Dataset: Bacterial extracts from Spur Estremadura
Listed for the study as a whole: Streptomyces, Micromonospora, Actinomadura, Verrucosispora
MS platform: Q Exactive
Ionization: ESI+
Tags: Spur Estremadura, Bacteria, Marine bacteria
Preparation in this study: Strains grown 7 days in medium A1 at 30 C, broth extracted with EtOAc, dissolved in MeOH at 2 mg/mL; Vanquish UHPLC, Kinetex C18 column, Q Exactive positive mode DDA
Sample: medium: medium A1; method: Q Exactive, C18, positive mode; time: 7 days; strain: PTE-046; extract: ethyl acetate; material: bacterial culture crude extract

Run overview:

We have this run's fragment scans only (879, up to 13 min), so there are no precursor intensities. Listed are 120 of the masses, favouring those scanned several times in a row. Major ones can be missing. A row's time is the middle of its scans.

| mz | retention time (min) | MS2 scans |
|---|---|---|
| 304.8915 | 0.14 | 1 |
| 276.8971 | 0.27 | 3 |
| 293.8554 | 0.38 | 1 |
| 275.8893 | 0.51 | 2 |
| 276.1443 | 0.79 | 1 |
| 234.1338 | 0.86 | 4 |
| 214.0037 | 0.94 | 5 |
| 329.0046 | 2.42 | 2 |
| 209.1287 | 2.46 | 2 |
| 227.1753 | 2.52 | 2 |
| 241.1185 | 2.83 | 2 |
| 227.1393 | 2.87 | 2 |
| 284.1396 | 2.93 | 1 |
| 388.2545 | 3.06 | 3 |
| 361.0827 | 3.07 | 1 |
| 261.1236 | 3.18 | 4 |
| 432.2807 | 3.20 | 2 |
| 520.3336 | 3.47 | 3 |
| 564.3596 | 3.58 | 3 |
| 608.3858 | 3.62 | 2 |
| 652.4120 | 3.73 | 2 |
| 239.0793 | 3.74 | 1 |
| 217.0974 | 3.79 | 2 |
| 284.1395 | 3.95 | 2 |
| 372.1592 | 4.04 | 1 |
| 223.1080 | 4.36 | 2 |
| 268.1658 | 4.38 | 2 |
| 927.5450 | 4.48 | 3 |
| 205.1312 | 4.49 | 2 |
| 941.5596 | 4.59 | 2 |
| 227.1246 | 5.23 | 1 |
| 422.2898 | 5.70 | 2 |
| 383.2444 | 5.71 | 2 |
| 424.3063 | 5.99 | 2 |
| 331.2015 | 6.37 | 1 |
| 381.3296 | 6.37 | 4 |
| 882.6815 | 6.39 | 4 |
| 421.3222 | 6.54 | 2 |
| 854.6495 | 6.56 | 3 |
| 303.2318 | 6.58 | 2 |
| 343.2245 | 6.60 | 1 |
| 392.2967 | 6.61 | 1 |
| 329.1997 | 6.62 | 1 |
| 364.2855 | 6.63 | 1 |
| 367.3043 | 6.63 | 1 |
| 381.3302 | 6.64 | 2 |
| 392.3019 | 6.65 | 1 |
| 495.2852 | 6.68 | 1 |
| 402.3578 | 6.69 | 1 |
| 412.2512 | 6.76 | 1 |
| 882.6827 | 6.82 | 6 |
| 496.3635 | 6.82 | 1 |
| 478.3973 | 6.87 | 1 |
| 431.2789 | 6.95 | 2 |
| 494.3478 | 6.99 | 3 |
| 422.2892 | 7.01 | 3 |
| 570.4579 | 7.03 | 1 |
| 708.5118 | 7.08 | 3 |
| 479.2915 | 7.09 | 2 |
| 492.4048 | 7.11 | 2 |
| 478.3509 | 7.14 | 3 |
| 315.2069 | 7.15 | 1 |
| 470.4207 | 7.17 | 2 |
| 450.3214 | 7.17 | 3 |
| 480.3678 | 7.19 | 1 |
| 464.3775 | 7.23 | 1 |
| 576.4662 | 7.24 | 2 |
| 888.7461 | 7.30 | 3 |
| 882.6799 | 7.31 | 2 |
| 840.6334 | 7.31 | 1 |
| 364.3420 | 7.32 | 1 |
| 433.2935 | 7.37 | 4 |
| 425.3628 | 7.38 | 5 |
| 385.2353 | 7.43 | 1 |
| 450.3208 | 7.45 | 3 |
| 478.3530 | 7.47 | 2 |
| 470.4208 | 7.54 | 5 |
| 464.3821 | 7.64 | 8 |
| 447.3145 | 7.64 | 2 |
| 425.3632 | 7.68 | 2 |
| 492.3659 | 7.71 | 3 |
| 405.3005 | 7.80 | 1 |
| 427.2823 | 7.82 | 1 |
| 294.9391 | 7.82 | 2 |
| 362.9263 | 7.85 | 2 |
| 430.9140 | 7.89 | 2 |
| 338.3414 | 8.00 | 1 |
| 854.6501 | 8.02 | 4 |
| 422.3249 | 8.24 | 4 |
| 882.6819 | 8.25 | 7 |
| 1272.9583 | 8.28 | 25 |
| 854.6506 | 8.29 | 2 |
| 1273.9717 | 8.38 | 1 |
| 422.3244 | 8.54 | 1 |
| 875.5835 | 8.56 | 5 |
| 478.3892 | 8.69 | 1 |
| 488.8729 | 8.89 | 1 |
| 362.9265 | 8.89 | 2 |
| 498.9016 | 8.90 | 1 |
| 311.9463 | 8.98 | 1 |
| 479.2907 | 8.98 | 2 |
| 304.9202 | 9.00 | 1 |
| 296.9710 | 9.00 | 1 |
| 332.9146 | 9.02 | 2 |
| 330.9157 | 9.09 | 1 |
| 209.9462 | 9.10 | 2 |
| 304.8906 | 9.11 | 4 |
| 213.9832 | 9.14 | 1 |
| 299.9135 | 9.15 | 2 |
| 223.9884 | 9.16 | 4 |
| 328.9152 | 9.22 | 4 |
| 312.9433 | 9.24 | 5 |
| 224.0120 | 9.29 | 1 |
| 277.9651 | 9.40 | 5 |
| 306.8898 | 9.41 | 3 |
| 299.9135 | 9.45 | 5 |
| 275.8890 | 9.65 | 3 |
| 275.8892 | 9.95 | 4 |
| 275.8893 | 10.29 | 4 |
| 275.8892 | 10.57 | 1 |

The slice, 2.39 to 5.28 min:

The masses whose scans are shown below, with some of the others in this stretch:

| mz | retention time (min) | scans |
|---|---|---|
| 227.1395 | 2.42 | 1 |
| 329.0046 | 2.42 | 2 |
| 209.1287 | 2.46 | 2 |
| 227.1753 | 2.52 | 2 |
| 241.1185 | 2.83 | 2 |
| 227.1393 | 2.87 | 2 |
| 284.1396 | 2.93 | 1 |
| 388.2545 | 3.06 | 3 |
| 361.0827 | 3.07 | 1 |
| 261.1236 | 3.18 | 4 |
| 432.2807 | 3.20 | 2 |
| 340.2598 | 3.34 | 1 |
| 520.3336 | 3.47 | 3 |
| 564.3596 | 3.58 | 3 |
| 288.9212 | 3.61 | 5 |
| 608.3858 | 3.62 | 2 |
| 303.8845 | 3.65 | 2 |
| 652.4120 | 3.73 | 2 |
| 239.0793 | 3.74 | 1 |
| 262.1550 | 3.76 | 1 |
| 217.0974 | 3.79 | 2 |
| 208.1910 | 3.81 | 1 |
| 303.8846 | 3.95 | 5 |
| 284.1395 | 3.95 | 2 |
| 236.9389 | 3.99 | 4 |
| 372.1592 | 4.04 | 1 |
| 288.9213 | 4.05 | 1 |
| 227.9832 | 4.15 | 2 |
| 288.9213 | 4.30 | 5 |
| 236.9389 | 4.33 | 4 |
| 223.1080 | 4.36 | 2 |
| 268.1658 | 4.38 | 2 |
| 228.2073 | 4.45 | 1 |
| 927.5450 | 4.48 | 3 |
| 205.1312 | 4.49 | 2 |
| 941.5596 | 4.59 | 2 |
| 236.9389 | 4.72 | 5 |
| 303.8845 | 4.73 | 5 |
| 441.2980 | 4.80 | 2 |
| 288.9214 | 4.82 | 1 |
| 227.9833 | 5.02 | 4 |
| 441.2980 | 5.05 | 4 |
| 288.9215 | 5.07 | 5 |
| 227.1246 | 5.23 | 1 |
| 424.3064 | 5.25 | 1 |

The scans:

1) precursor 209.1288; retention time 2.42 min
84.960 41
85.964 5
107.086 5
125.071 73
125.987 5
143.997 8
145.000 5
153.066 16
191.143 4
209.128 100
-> The ion is C11H17N2O2+. This ion alone may not settle the call.
Assigned peaks: 209.128 precursor | 153.066 C7H9N2O2+ (C4H8 lost) | 125.071 C6H9N2O+ (C5H8O lost) | 107.086 C8H11+

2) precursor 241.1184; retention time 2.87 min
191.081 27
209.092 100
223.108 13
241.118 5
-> C11H17N2O4+; most likely C11H16N2O4 as [M+H]+. No structure assigned.
Assigned peaks: 241.118 precursor | 223.108 C11H15N2O3+ (H2O lost) | 209.092 C10H13N2O3+ (CH4O lost) | 191.081 C10H11N2O2+

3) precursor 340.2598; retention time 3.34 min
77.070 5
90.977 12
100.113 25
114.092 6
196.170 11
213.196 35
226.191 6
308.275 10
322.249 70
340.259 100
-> C18H34N3O3+; most likely C18H33N3O3 as [M+H]+. No structure assigned.
Assigned peaks: 340.259 precursor | 322.249 C18H32N3O2+ (H2O lost) | 226.191 C12H24N3O+ | 213.196 C12H25N2O+ | 196.170 C12H22NO+ | 114.092 C6H12NO+ | 100.113 C6H14N+
Possible structures for C18H33N3O3 [M+H]+ (probability): O=C1CCCCCNC(=O)CCCCC(=O)NCCCCCCN1 (in silico), p=0.17 | O=C1CCCCCNC(=O)CCCCCNC(=O)CCCCCN1, p=0.12 | other, p=0.71

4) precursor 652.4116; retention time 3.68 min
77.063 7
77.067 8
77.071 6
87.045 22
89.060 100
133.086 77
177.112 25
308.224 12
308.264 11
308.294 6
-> Likely HO-PEG14-OH, OCCOCCOCCOCCOCCOCCOCCOCCOCCOCCOCCOCCOCCOCCO (C28H58O15, [M+NH4]+). Likely class: Organooxygen compounds.
Assigned peaks: 308.224 C18H30NO3+ | 177.112 C8H17O4+ (piece *CCOCCOCCOCCO) | 133.086 C6H13O3+ (piece *CCOCCOCCO) | 89.060 C4H9O2+ (piece *CCOCCO) | 87.045 C4H7O2+
Possible structures for C28H58O15 [M+NH4]+ (probability): HO-PEG14-OH, OCCOCCOCCOCCOCCOCCOCCOCCOCCOCCOCCOCCOCCOCCO, p=0.82 | other, p=0.18

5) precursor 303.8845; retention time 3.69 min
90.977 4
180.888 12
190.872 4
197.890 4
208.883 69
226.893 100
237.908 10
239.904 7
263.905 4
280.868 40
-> Reads as inorganic or metal-containing ion.

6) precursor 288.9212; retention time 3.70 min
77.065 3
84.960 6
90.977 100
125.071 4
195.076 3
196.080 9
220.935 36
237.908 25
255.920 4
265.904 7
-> Reads as inorganic or metal-containing ion.

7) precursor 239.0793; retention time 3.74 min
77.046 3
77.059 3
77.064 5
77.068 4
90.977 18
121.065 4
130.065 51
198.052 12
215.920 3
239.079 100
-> [M+Na]+ of C12H12N2O2; best candidate, uncertain: N-Acetyl-beta-oxotryptamine, CC(=O)NCC(=O)c1c[nH]c2ccccc12. This ion alone may not settle the call.
Assigned peaks: 239.079 precursor | 198.052 C10H9NNaO2+ (C2H3N lost) | 130.065 C9H8N+ | 121.065 C8H9O+

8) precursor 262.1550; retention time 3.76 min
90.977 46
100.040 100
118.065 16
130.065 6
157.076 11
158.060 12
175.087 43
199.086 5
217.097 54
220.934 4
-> Tentative composition C14H20N3O2+. This ion alone may not settle the call.
Assigned peaks: 217.097 C12H13N2O2+ (C2H7N lost) | 175.087 C10H11N2O+ (C4H9NO lost) | 158.060 C10H8NO+ | 157.076 C10H9N2+ | 130.065 C9H8N+ | 118.065 C8H8N+ | 100.040 C4H6NO2+

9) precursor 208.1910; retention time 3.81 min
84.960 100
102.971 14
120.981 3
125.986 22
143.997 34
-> Tentative composition C10H26NO3+. The call may need more than this one scan. Much of the strong signal is not assigned to this ion.

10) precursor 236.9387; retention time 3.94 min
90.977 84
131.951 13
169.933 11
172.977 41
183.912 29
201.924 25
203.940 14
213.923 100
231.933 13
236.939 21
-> Reads as inorganic or metal-containing ion.

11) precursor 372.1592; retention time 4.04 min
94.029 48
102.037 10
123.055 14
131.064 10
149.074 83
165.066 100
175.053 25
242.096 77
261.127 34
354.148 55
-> Ranked ion formulas (unconfirmed): C16H26N3O5S+, score 0.76. The first would be C16H25N3O5S as [M+H]+. If C16H26N3O5S+: assigned product ions: 354.148 C16H24N3O4S+, 261.127 C11H21N2O3S+, 242.096 C10H16N3O2S+, 175.053 C6H11N2O2S+, 165.066 C8H9N2O2+, 149.074 C5H13N2OS+, 131.064 C5H11N2S+, 123.055 C6H7N2O+, 102.037 C4H8NS+, 94.029 C5H4NO+.

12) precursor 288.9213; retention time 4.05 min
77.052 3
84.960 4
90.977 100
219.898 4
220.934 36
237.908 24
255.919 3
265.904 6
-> Reads as inorganic or metal-containing ion.

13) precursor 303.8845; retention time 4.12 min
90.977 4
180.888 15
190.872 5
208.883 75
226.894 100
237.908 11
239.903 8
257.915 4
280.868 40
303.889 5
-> Reads as inorganic or metal-containing ion.

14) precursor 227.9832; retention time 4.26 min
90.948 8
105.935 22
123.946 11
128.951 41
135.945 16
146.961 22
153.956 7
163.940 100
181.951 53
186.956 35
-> Reads as inorganic or metal-containing ion.

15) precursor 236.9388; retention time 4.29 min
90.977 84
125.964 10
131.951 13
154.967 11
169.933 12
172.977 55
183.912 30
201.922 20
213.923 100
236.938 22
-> Reads as inorganic or metal-containing ion.

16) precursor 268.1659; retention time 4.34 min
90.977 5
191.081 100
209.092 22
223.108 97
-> Ranked ion formulas (unconfirmed): C13H22N3O3+, score 0.90. The first would be C13H21N3O3 as [M+H]+. If C13H22N3O3+: peaks explained: 223.108 C11H15N2O3+, 209.092 C10H13N2O3+, 191.081 C10H11N2O2+. Precursor loses C2H7N to 223.108, C3H9N to 209.092.

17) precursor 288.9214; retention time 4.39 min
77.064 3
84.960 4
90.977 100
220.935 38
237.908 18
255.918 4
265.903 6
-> Reads as inorganic or metal-containing ion.

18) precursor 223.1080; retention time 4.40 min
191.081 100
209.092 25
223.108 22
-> C11H15N2O3+; most likely C11H14N2O3 as [M+H]+. No structure assigned.
Assigned peaks: 223.108 precursor | 209.092 C10H13N2O3+ (CH2 lost) | 191.081 C10H11N2O2+ (CH4O lost)

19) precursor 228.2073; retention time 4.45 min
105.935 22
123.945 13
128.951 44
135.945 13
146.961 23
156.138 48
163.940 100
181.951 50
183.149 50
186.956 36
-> Reads as inorganic or metal-containing ion.

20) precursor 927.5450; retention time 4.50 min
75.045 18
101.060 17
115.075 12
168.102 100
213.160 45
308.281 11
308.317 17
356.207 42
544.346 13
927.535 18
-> Low-mass fragments fit 101.060 C5H9O2+, 75.045 C3H7O2+.

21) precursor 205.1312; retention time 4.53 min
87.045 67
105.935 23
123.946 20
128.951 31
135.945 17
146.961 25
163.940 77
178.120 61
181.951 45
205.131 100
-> Reads as inorganic or metal-containing ion. This scan alone may not settle the call.

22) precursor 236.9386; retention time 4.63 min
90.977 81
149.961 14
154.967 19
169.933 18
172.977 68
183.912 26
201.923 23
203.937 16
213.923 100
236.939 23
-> Reads as inorganic or metal-containing ion.

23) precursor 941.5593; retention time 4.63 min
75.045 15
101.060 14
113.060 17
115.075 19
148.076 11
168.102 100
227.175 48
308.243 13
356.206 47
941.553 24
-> Low-mass fragments fit 113.060 C6H9O2+, 101.060 C5H9O2+, 75.045 C3H7O2+.

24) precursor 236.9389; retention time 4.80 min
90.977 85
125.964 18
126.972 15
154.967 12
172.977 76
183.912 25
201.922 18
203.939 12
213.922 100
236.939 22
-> Reads as inorganic or metal-containing ion.

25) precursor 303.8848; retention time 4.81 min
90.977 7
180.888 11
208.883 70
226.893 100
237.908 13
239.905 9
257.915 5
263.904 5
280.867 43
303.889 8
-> Reads as inorganic or metal-containing ion.

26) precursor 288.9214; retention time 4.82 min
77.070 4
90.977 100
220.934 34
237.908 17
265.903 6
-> Reads as inorganic or metal-containing ion.

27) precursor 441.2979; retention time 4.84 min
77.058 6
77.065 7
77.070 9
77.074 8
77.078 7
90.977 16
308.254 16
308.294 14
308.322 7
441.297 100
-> Tentative composition C26H42NaO4+. This scan alone may not settle the call.

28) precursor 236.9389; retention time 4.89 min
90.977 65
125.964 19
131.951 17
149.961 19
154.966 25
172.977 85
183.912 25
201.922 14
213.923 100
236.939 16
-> Reads as inorganic or metal-containing ion.

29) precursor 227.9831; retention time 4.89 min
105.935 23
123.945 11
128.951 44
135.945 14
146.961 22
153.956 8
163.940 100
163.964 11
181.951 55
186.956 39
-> Reads as inorganic or metal-containing ion.

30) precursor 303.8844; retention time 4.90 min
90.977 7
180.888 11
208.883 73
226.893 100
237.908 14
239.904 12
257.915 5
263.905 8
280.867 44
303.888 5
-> Reads as inorganic or metal-containing ion.

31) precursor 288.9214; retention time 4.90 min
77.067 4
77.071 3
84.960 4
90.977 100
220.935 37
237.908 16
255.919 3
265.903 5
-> Reads as inorganic or metal-containing ion.

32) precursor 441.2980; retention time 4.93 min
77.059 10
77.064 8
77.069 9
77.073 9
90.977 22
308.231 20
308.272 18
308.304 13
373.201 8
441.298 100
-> Tentative composition C26H42NaO4+. This scan alone may not settle the call.

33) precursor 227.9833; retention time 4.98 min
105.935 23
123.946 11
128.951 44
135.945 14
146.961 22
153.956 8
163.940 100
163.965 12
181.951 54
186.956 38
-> Reads as inorganic or metal-containing ion.

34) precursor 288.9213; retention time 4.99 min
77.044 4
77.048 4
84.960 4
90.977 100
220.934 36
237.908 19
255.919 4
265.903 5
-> Reads as inorganic or metal-containing ion.

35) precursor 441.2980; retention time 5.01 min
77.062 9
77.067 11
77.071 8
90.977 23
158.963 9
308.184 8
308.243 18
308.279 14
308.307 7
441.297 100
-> Tentative composition C26H42NaO4+. This scan alone may not settle the call.

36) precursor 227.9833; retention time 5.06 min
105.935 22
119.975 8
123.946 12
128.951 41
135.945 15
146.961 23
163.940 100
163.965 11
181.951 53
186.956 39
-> Reads as inorganic or metal-containing ion.

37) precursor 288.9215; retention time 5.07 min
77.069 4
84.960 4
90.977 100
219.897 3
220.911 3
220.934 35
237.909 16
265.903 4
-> Reads as inorganic or metal-containing ion.

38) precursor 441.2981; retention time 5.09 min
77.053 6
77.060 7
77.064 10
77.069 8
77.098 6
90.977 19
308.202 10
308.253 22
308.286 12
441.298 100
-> Tentative composition C26H42NaO4+. This scan alone may not settle the call.

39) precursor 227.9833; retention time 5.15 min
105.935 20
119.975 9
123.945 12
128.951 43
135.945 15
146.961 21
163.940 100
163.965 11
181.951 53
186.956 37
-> Reads as inorganic or metal-containing ion.

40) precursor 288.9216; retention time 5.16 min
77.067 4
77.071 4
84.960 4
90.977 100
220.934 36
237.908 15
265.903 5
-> Reads as inorganic or metal-containing ion.

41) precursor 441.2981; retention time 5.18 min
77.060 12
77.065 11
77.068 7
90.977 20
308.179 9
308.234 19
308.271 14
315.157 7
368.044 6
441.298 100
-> Tentative composition C26H42NaO4+. This scan alone may not settle the call.

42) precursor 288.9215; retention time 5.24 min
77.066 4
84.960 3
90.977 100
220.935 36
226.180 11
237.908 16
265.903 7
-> Reads as inorganic or metal-containing ion.

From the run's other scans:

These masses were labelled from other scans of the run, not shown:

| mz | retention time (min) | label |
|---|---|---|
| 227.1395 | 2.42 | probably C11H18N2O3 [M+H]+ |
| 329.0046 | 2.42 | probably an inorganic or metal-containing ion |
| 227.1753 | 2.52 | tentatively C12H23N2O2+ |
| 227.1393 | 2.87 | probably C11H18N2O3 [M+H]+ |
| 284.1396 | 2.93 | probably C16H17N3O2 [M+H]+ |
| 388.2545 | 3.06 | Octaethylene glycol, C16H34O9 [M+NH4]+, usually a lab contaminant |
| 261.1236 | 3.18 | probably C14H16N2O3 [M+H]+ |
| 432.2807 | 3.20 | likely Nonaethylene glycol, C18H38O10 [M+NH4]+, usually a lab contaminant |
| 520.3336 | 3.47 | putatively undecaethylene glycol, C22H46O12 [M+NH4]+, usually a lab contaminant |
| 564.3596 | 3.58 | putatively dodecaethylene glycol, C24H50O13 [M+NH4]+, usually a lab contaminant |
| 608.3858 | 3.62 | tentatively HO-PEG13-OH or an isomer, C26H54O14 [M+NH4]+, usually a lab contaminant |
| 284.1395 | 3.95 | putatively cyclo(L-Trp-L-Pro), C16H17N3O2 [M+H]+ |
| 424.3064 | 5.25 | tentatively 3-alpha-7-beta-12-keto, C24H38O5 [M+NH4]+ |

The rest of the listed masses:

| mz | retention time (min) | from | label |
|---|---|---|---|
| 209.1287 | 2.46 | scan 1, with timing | probably [M+H-H2O]+ of the molecule that gives 227.1395 (C11H18N2O3) |
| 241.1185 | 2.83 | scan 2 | probably C11H16N2O4 [M+H]+ |
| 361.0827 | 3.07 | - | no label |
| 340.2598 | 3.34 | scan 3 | probably C18H33N3O3 [M+H]+ |
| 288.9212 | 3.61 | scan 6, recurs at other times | probably an inorganic or metal-containing ion (perhaps background, or a peak's tail) |
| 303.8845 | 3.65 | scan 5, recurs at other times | probably an inorganic or metal-containing ion (perhaps background, or a peak's tail) |
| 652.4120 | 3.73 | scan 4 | likely HO-PEG14-OH, C28H58O15 [M+NH4]+, usually a lab contaminant |
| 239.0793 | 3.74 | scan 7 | tentatively N-Acetyl-beta-oxotryptamine, C12H12N2O2 [M+Na]+ |
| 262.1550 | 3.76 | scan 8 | tentatively C14H20N3O2+ |
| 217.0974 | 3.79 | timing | probably [M+H]+ of the molecule that gives 239.0793 (tentatively N-Acetyl-beta-oxotryptamine) |
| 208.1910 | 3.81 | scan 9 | tentatively C10H26NO3+ (the spectrum may be mixed) |
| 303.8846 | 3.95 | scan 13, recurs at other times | probably an inorganic or metal-containing ion (perhaps background, or a peak's tail) |
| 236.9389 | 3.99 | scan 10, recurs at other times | probably an inorganic or metal-containing ion (perhaps background, or a peak's tail) |
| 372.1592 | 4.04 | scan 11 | no label |
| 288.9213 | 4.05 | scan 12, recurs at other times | probably an inorganic or metal-containing ion (perhaps background, or a peak's tail) |
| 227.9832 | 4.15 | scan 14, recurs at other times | probably an inorganic or metal-containing ion (perhaps background, or a peak's tail) |
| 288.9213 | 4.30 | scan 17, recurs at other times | probably an inorganic or metal-containing ion (perhaps background, or a peak's tail) |
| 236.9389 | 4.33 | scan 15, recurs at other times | probably an inorganic or metal-containing ion (perhaps background, or a peak's tail) |
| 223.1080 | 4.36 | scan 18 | probably C11H14N2O3 [M+H]+ |
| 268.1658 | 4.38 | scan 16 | no label |
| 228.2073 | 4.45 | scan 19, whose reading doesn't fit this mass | no label |
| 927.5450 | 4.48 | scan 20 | no label |
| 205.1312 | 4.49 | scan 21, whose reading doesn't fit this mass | no label |
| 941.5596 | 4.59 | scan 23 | no label |
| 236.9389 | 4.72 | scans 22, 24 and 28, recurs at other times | probably an inorganic or metal-containing ion (perhaps background, or a peak's tail) |
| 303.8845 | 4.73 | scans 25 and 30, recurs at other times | probably an inorganic or metal-containing ion (perhaps background, or a peak's tail) |
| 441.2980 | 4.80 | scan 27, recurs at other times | tentatively C26H42NaO4+ (perhaps background, or a peak's tail) |
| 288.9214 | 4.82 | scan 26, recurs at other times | probably an inorganic or metal-containing ion (perhaps background, or a peak's tail) |
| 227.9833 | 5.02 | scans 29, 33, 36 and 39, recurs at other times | probably an inorganic or metal-containing ion (perhaps background, or a peak's tail) |
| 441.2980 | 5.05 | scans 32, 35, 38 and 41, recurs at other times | tentatively C26H42NaO4+ (perhaps background, or a peak's tail) |
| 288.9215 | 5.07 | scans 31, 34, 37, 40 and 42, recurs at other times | probably an inorganic or metal-containing ion (perhaps background, or a peak's tail) |
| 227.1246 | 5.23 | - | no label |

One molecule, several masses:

- At 2.42 min, 2 masses probably come from one molecule, C11H18N2O3: 227.1395 [M+H]+ and 209.1287 [M+H-H2O]+.
- At 3.74 min, 2 masses probably come from one molecule, tentatively N-Acetyl-beta-oxotryptamine (C12H12N2O2): 239.0793 [M+Na]+ and 217.0974 [M+H]+.